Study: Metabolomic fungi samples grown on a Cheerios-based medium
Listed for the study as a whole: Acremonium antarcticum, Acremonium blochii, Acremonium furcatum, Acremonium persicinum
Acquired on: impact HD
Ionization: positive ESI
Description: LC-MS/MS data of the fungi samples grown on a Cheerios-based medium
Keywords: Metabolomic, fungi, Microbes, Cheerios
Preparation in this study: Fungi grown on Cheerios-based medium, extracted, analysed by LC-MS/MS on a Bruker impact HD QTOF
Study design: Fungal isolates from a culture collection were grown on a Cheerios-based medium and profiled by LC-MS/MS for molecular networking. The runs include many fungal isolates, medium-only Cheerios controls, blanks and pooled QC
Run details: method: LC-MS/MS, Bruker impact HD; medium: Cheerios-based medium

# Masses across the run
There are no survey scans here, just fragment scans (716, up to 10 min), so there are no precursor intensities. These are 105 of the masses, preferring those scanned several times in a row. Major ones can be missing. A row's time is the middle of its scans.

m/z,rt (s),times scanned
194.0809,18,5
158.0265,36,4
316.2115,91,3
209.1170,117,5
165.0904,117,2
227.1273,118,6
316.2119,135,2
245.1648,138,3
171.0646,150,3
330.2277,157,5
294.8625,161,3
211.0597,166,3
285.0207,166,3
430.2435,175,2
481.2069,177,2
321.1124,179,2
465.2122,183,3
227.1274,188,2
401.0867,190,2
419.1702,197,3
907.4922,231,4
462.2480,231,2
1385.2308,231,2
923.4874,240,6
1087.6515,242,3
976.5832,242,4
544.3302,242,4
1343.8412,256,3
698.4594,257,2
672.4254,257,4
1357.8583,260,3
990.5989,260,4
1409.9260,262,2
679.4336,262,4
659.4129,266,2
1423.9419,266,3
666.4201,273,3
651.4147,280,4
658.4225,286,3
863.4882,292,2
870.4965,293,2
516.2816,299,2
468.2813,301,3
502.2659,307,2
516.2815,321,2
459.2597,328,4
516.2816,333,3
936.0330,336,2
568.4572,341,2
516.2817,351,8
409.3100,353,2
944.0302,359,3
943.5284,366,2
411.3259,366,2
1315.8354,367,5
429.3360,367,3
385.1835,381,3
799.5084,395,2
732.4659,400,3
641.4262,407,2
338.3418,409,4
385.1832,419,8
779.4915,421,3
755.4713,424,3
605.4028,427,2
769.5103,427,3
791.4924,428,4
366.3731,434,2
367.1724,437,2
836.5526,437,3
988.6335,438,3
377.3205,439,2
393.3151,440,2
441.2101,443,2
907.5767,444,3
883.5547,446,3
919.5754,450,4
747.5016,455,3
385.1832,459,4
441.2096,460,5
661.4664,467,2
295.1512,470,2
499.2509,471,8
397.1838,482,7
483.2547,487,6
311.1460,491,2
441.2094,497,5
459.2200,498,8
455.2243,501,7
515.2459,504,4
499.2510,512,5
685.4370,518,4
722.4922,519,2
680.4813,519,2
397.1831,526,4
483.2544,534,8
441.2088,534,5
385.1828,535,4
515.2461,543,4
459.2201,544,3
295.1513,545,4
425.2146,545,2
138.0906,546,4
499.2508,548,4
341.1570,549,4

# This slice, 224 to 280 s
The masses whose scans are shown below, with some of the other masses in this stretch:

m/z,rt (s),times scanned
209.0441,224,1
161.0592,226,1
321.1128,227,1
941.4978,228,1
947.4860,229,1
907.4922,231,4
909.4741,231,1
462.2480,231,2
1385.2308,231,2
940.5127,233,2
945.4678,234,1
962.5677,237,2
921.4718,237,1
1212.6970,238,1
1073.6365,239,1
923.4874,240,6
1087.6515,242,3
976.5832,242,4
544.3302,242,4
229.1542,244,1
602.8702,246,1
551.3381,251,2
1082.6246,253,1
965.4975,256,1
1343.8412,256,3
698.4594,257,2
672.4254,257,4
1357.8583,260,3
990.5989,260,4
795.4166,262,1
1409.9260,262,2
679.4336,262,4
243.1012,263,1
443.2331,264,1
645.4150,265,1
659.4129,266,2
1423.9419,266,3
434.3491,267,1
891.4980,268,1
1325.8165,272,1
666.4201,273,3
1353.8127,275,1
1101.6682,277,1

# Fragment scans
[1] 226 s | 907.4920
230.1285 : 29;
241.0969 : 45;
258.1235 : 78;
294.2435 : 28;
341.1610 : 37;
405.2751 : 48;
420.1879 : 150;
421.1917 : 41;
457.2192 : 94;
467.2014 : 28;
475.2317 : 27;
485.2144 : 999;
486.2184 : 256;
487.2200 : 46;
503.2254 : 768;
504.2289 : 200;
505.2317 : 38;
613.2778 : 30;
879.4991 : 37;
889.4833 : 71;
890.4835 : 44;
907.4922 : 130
[M+H]+ of C46H66N8O11; a weak lead is Aselacin C, CCCCCC=CC=CC(=O)CCCCCCCC(=O)NC(CCC(N)=O)C(=O)NC1C(=O)NCCC(=O)NC(Cc2c[nH]c3ccccc23)C(=O)NC(CO)C(=O)NCC(=O)OC1C or something close to it. Estimated probability 0.52. Class: Peptidomimetics.
Ranked candidates for C46H66N8O11 [M+H]+:
  Aselacin C, CCCCCC=CC=CC(=O)CCCCCCCC(=O)NC(CCC(N)=O)C(=O)NC1C(=O)NCCC(=O)NC(Cc2c[nH]c3ccccc23)C(=O)NC(CO)C(=O)NCC(=O)OC1C (42%)
  none of these (58%)

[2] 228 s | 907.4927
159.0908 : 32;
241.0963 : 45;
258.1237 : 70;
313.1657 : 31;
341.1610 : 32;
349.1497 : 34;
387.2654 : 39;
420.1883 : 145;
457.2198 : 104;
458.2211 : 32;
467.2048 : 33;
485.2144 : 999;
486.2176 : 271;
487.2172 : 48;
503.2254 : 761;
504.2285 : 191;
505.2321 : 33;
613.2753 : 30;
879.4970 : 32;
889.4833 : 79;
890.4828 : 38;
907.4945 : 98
[M+H]+ of C46H66N8O11; a weak lead is Aselacin C, CCCCCC=CC=CC(=O)CCCCCCCC(=O)NC(CCC(N)=O)C(=O)NC1C(=O)NCCC(=O)NC(Cc2c[nH]c3ccccc23)C(=O)NC(CO)C(=O)NCC(=O)OC1C or something close to it. Estimated probability 0.52.
Ranked candidates for C46H66N8O11 [M+H]+:
  Aselacin C, CCCCCC=CC=CC(=O)CCCCCCCC(=O)NC(CCC(N)=O)C(=O)NC1C(=O)NCCC(=O)NC(Cc2c[nH]c3ccccc23)C(=O)NC(CO)C(=O)NCC(=O)OC1C (42%)
  none of these (58%)

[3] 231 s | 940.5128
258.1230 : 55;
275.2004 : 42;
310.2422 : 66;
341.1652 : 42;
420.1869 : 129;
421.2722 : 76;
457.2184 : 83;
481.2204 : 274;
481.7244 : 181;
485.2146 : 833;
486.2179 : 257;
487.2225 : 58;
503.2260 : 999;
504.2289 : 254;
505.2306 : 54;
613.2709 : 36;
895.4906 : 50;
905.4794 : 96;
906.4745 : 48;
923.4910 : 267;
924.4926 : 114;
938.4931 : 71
Best ion formula, uncertain: C46H70N9O12+. This ion alone may not settle the call. Estimated probability 0.79.

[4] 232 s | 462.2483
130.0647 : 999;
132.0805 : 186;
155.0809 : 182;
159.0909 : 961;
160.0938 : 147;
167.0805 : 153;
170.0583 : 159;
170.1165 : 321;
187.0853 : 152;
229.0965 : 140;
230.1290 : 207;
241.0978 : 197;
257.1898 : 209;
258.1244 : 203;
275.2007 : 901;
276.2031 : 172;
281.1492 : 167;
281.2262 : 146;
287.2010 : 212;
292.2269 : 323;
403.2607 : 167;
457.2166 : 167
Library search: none. No confident formula. By mass alone: 132.0805 C9H10N+, 130.0647 C9H8N+.

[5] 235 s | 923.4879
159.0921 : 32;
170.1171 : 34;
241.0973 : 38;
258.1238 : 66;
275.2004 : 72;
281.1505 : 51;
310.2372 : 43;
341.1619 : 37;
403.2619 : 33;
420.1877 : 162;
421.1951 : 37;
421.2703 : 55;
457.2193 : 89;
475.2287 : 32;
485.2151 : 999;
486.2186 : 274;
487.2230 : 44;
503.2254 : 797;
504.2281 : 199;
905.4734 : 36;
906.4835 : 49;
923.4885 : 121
[M+H]+ of C46H66N8O12; best candidate, uncertain: CC(O)CCCC=CC=CC(=O)CCCCCCCC(=O)NC(CCC(N)=O)C(=O)NC1C(O)=NCCC(O)=NC(Cc2c[nH]c3ccccc23)C(O)=NC(CO)C(O)=NCC(=O)OC1C. Estimated probability 0.64. Class: Peptidomimetics.
Ranked candidates for C46H66N8O12 [M+H]+:
  CC(O)CCCC=CC=CC(=O)CCCCCCCC(=O)NC(CCC(N)=O)C(=O)NC1C(O)=NCCC(O)=NC(Cc2c[nH]c3ccccc23)C(O)=NC(CO)C(O)=NCC(=O)OC1C (64%)
  none of these (36%)

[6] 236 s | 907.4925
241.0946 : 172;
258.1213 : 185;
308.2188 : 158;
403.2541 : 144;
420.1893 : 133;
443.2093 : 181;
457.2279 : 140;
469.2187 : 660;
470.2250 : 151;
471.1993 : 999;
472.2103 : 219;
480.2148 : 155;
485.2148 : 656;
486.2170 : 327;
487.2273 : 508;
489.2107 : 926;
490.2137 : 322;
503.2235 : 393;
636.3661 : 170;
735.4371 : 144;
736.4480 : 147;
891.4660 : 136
C46H67N8O11+; most likely C46H66N8O11 as [M+H]+. No structure assigned. Estimated probability 0.74. Class: Peptidomimetics.
Ranked candidates for C46H66N8O11 [M+H]+:
  Aselacin C, CCCCCC=CC=CC(=O)CCCCCCCC(=O)NC(CCC(N)=O)C(=O)NC1C(=O)NCCC(=O)NC(Cc2c[nH]c3ccccc23)C(=O)NC(CO)C(=O)NCC(=O)OC1C (34%)
  none of these (66%)

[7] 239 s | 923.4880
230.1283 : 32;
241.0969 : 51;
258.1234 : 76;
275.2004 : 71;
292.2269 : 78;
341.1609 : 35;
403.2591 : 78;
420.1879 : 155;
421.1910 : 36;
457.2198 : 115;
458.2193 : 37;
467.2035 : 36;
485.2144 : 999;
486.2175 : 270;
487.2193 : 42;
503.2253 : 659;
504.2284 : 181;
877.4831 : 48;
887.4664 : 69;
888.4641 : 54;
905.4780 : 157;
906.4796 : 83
[M+H]+ of C46H66N8O12; best candidate, uncertain: CC(O)CCCC=CC=CC(=O)CCCCCCCC(=O)NC(CCC(N)=O)C(=O)NC1C(O)=NCCC(O)=NC(Cc2c[nH]c3ccccc23)C(O)=NC(CO)C(O)=NCC(=O)OC1C. Estimated probability 0.63. Class: Peptidomimetics.
Ranked candidates for C46H66N8O12 [M+H]+:
  CC(O)CCCC=CC=CC(=O)CCCCCCCC(=O)NC(CCC(N)=O)C(=O)NC1C(O)=NCCC(O)=NC(Cc2c[nH]c3ccccc23)C(O)=NC(CO)C(O)=NCC(=O)OC1C (63%)
  none of these (37%)

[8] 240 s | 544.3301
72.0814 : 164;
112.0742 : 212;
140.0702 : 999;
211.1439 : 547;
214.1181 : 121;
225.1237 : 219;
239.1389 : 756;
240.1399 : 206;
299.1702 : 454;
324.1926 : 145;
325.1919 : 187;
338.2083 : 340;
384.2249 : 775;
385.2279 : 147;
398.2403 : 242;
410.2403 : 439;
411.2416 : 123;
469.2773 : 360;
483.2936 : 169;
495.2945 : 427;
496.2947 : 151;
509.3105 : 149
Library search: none. No confident formula. By mass alone: 72.0814 C4H10N+.

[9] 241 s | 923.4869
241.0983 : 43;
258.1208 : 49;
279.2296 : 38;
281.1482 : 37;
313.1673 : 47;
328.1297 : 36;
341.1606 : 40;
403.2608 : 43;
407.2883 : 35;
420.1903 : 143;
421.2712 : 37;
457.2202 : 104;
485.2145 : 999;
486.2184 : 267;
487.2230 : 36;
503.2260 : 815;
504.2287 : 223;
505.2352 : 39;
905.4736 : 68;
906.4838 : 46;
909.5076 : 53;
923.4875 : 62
[M+H]+ of C46H66N8O12; best candidate, uncertain: CC(O)CCCC=CC=CC(=O)CCCCCCCC(=O)NC(CCC(N)=O)C(=O)NC1C(O)=NCCC(O)=NC(Cc2c[nH]c3ccccc23)C(O)=NC(CO)C(O)=NCC(=O)OC1C. Estimated probability 0.64. Class: Peptidomimetics.
Ranked candidates for C46H66N8O12 [M+H]+:
  CC(O)CCCC=CC=CC(=O)CCCCCCCC(=O)NC(CCC(N)=O)C(=O)NC1C(O)=NCCC(O)=NC(Cc2c[nH]c3ccccc23)C(O)=NC(CO)C(O)=NCC(=O)OC1C (64%)
  none of these (36%)

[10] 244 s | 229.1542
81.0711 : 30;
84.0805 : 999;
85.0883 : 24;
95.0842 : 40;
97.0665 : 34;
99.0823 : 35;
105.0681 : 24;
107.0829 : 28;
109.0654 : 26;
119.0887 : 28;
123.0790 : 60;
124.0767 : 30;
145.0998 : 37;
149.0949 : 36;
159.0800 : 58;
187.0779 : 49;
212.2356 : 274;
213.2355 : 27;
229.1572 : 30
C11H21N2O3+; most likely C11H20N2O3 as [M+H]+. No structure assigned. Estimated probability 0.76. Class: Carboxylic acids and derivatives.

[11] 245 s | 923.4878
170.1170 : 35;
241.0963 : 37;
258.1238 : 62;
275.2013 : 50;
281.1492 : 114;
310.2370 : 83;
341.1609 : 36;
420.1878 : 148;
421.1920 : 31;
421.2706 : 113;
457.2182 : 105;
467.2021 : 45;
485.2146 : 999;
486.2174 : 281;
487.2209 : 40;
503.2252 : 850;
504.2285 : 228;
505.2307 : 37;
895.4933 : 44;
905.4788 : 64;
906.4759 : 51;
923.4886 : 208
[M+H]+ of C46H66N8O12; best candidate, uncertain: CC(O)CCCC=CC=CC(=O)CCCCCCCC(=O)NC(CCC(N)=O)C(=O)NC1C(O)=NCCC(O)=NC(Cc2c[nH]c3ccccc23)C(O)=NC(CO)C(O)=NCC(=O)OC1C. Estimated probability 0.64. Class: Peptidomimetics.
Ranked candidates for C46H66N8O12 [M+H]+:
  CC(O)CCCC=CC=CC(=O)CCCCCCCC(=O)NC(CCC(N)=O)C(=O)NC1C(O)=NCCC(O)=NC(Cc2c[nH]c3ccccc23)C(O)=NC(CO)C(O)=NCC(=O)OC1C (64%)
  none of these (36%)

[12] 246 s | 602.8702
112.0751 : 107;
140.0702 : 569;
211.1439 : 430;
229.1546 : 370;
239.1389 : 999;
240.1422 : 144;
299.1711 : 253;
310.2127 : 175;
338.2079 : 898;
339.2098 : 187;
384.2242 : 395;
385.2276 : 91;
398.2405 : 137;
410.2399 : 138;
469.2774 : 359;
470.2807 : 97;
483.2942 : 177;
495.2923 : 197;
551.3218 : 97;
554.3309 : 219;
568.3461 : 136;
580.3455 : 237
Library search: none. No confident formula.

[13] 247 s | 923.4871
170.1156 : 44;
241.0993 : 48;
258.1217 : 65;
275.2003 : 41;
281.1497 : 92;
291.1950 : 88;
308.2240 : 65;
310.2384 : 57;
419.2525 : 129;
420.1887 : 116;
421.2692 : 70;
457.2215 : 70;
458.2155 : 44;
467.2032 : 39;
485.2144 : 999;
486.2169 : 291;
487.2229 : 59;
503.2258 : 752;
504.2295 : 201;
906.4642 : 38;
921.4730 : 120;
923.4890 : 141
[M+H]+ of C46H66N8O12; best candidate, uncertain: CC(O)CCCC=CC=CC(=O)CCCCCCCC(=O)NC(CCC(N)=O)C(=O)NC1C(O)=NCCC(O)=NC(Cc2c[nH]c3ccccc23)C(O)=NC(CO)C(O)=NCC(=O)OC1C. Estimated probability 0.63.
Ranked candidates for C46H66N8O12 [M+H]+:
  CC(O)CCCC=CC=CC(=O)CCCCCCCC(=O)NC(CCC(N)=O)C(=O)NC1C(O)=NCCC(O)=NC(Cc2c[nH]c3ccccc23)C(O)=NC(CO)C(O)=NCC(=O)OC1C (63%)
  none of these (37%)

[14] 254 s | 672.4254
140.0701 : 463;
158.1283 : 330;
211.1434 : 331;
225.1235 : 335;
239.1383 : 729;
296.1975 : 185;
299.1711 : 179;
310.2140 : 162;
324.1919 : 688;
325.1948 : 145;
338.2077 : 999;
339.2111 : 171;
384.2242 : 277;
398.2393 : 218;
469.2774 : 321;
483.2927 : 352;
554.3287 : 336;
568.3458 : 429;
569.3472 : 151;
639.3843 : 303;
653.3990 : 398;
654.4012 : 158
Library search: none. Candidate ion formulas, none certain: C35H63NO9P+, score 0.09.

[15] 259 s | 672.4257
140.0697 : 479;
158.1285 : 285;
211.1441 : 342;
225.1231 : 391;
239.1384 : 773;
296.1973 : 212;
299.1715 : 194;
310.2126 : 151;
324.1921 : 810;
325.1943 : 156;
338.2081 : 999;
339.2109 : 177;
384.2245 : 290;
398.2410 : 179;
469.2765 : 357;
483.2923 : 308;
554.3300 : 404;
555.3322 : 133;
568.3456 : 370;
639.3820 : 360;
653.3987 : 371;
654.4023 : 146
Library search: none. No confident formula.

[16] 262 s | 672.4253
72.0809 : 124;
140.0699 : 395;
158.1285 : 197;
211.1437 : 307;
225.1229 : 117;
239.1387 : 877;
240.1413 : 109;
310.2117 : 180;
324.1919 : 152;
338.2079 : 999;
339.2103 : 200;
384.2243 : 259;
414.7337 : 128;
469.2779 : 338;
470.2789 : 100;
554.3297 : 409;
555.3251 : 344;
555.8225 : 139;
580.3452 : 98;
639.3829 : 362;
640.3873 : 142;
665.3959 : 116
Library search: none. No confident formula. By mass alone: 72.0809 C4H10N+.

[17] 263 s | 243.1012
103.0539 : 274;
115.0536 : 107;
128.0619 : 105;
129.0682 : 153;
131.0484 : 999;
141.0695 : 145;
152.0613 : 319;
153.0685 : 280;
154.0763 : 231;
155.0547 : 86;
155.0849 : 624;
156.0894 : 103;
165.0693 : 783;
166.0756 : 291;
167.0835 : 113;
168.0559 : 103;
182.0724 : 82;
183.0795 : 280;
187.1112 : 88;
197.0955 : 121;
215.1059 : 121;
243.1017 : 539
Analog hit: Desmethoxyyangonin | COc1cc(C=Cc2ccccc2)oc(=O)c1 | [M+H]+ | delta +14.0157 | +CH2. So [M+H]+ of C15H14O3. Most simply one more CH2 (methylated form or homolog), position undetermined. The formula is firmer than the structure.

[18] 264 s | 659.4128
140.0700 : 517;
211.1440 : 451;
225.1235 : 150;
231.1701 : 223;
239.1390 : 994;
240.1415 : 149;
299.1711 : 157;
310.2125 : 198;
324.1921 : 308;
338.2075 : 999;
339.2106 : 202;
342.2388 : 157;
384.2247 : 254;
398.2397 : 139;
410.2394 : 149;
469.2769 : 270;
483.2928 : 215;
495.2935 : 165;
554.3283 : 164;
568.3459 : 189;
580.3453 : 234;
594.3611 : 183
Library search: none. No confident formula. Mass differences fit C3H9NO2 to 568.3459.

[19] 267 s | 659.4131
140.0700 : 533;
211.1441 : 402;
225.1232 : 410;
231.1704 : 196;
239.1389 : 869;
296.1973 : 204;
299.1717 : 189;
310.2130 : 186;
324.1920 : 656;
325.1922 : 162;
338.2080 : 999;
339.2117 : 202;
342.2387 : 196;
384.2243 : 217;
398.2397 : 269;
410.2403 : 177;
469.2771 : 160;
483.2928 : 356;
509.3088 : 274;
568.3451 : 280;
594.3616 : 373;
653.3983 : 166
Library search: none. No confident formula. Mass differences fit C3H9NO2 to 568.3451.

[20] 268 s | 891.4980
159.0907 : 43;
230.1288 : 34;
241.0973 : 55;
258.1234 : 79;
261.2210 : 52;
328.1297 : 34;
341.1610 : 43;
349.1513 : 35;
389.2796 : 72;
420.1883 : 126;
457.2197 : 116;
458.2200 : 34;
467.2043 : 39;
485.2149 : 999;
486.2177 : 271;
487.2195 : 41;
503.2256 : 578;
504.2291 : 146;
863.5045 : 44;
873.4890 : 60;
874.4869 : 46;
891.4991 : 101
C46H67N8O10+; most likely C46H66N8O10 as [M+H]+. No structure assigned. Estimated probability 0.97. Class: Peptidomimetics.
Ranked candidates:
  CCCCCC=CC=CC(O)CCCCCCCC(=O)NC(CCC(N)=O)C(=O)NC1C(=O)NCCC(=O)NC(Cc2c[nH]c3ccccc23)C(=O)NC(CO)C(=O)NCC(=O)OC1C as [M+H-H2O]+ (19%)
  CCC=CCC=CCC=CCCCCCCCC(=O)NC(CCC(N)=O)C(=O)NC1C(=O)NCCC(=O)NC(Cc2c[nH]c3ccccc23)C(=O)NC(CO)C(=O)NCC(=O)OC1C as [M+H]+ (in silico) (6%)
  none of these (75%)

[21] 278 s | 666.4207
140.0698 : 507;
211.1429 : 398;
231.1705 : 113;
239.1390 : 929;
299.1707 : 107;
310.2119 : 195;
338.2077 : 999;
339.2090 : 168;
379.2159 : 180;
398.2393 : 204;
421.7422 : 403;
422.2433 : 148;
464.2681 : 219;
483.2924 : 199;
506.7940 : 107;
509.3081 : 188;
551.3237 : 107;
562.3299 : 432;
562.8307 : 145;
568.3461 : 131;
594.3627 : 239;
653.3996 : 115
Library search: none. No confident formula.

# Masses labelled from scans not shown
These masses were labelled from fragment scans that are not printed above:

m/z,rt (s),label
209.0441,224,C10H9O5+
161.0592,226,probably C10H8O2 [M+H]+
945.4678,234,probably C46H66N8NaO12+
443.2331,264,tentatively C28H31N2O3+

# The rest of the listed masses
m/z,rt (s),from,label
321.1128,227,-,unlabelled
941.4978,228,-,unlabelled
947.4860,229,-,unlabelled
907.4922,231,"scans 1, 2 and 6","tentatively Aselacin C or an isomer, C46H66N8O11 [M+H]+"
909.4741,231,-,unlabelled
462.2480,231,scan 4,unlabelled
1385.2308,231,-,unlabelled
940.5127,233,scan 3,tentatively C46H70N9O12+
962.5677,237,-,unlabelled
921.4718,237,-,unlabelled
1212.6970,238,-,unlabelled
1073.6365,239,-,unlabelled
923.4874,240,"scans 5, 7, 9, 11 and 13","tentatively CC(O)CCCC=CC=CC(=O)CCCCCCCC(=O)NC(CCC(N)=O)C(=O)NC1C(O)=NCCC(O)=NC(Cc2c[nH]c3ccccc23)C(O)=NC(CO)C(O)=NCC(=O)OC1C, C46H66N8O12 [M+H]+"
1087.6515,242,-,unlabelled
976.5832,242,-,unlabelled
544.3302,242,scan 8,unlabelled
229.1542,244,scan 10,probably C11H20N2O3 [M+H]+
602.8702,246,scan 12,unlabelled
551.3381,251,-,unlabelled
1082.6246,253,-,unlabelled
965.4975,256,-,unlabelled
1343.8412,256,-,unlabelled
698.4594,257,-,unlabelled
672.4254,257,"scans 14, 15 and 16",unlabelled
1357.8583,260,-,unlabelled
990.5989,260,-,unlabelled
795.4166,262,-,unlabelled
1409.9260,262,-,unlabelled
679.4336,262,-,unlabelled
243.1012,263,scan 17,probably C15H14O3 [M+H]+
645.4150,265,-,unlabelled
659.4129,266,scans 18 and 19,unlabelled
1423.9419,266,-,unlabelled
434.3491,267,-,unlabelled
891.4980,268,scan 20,probably C46H66N8O10 [M+H]+
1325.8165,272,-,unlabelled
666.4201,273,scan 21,unlabelled
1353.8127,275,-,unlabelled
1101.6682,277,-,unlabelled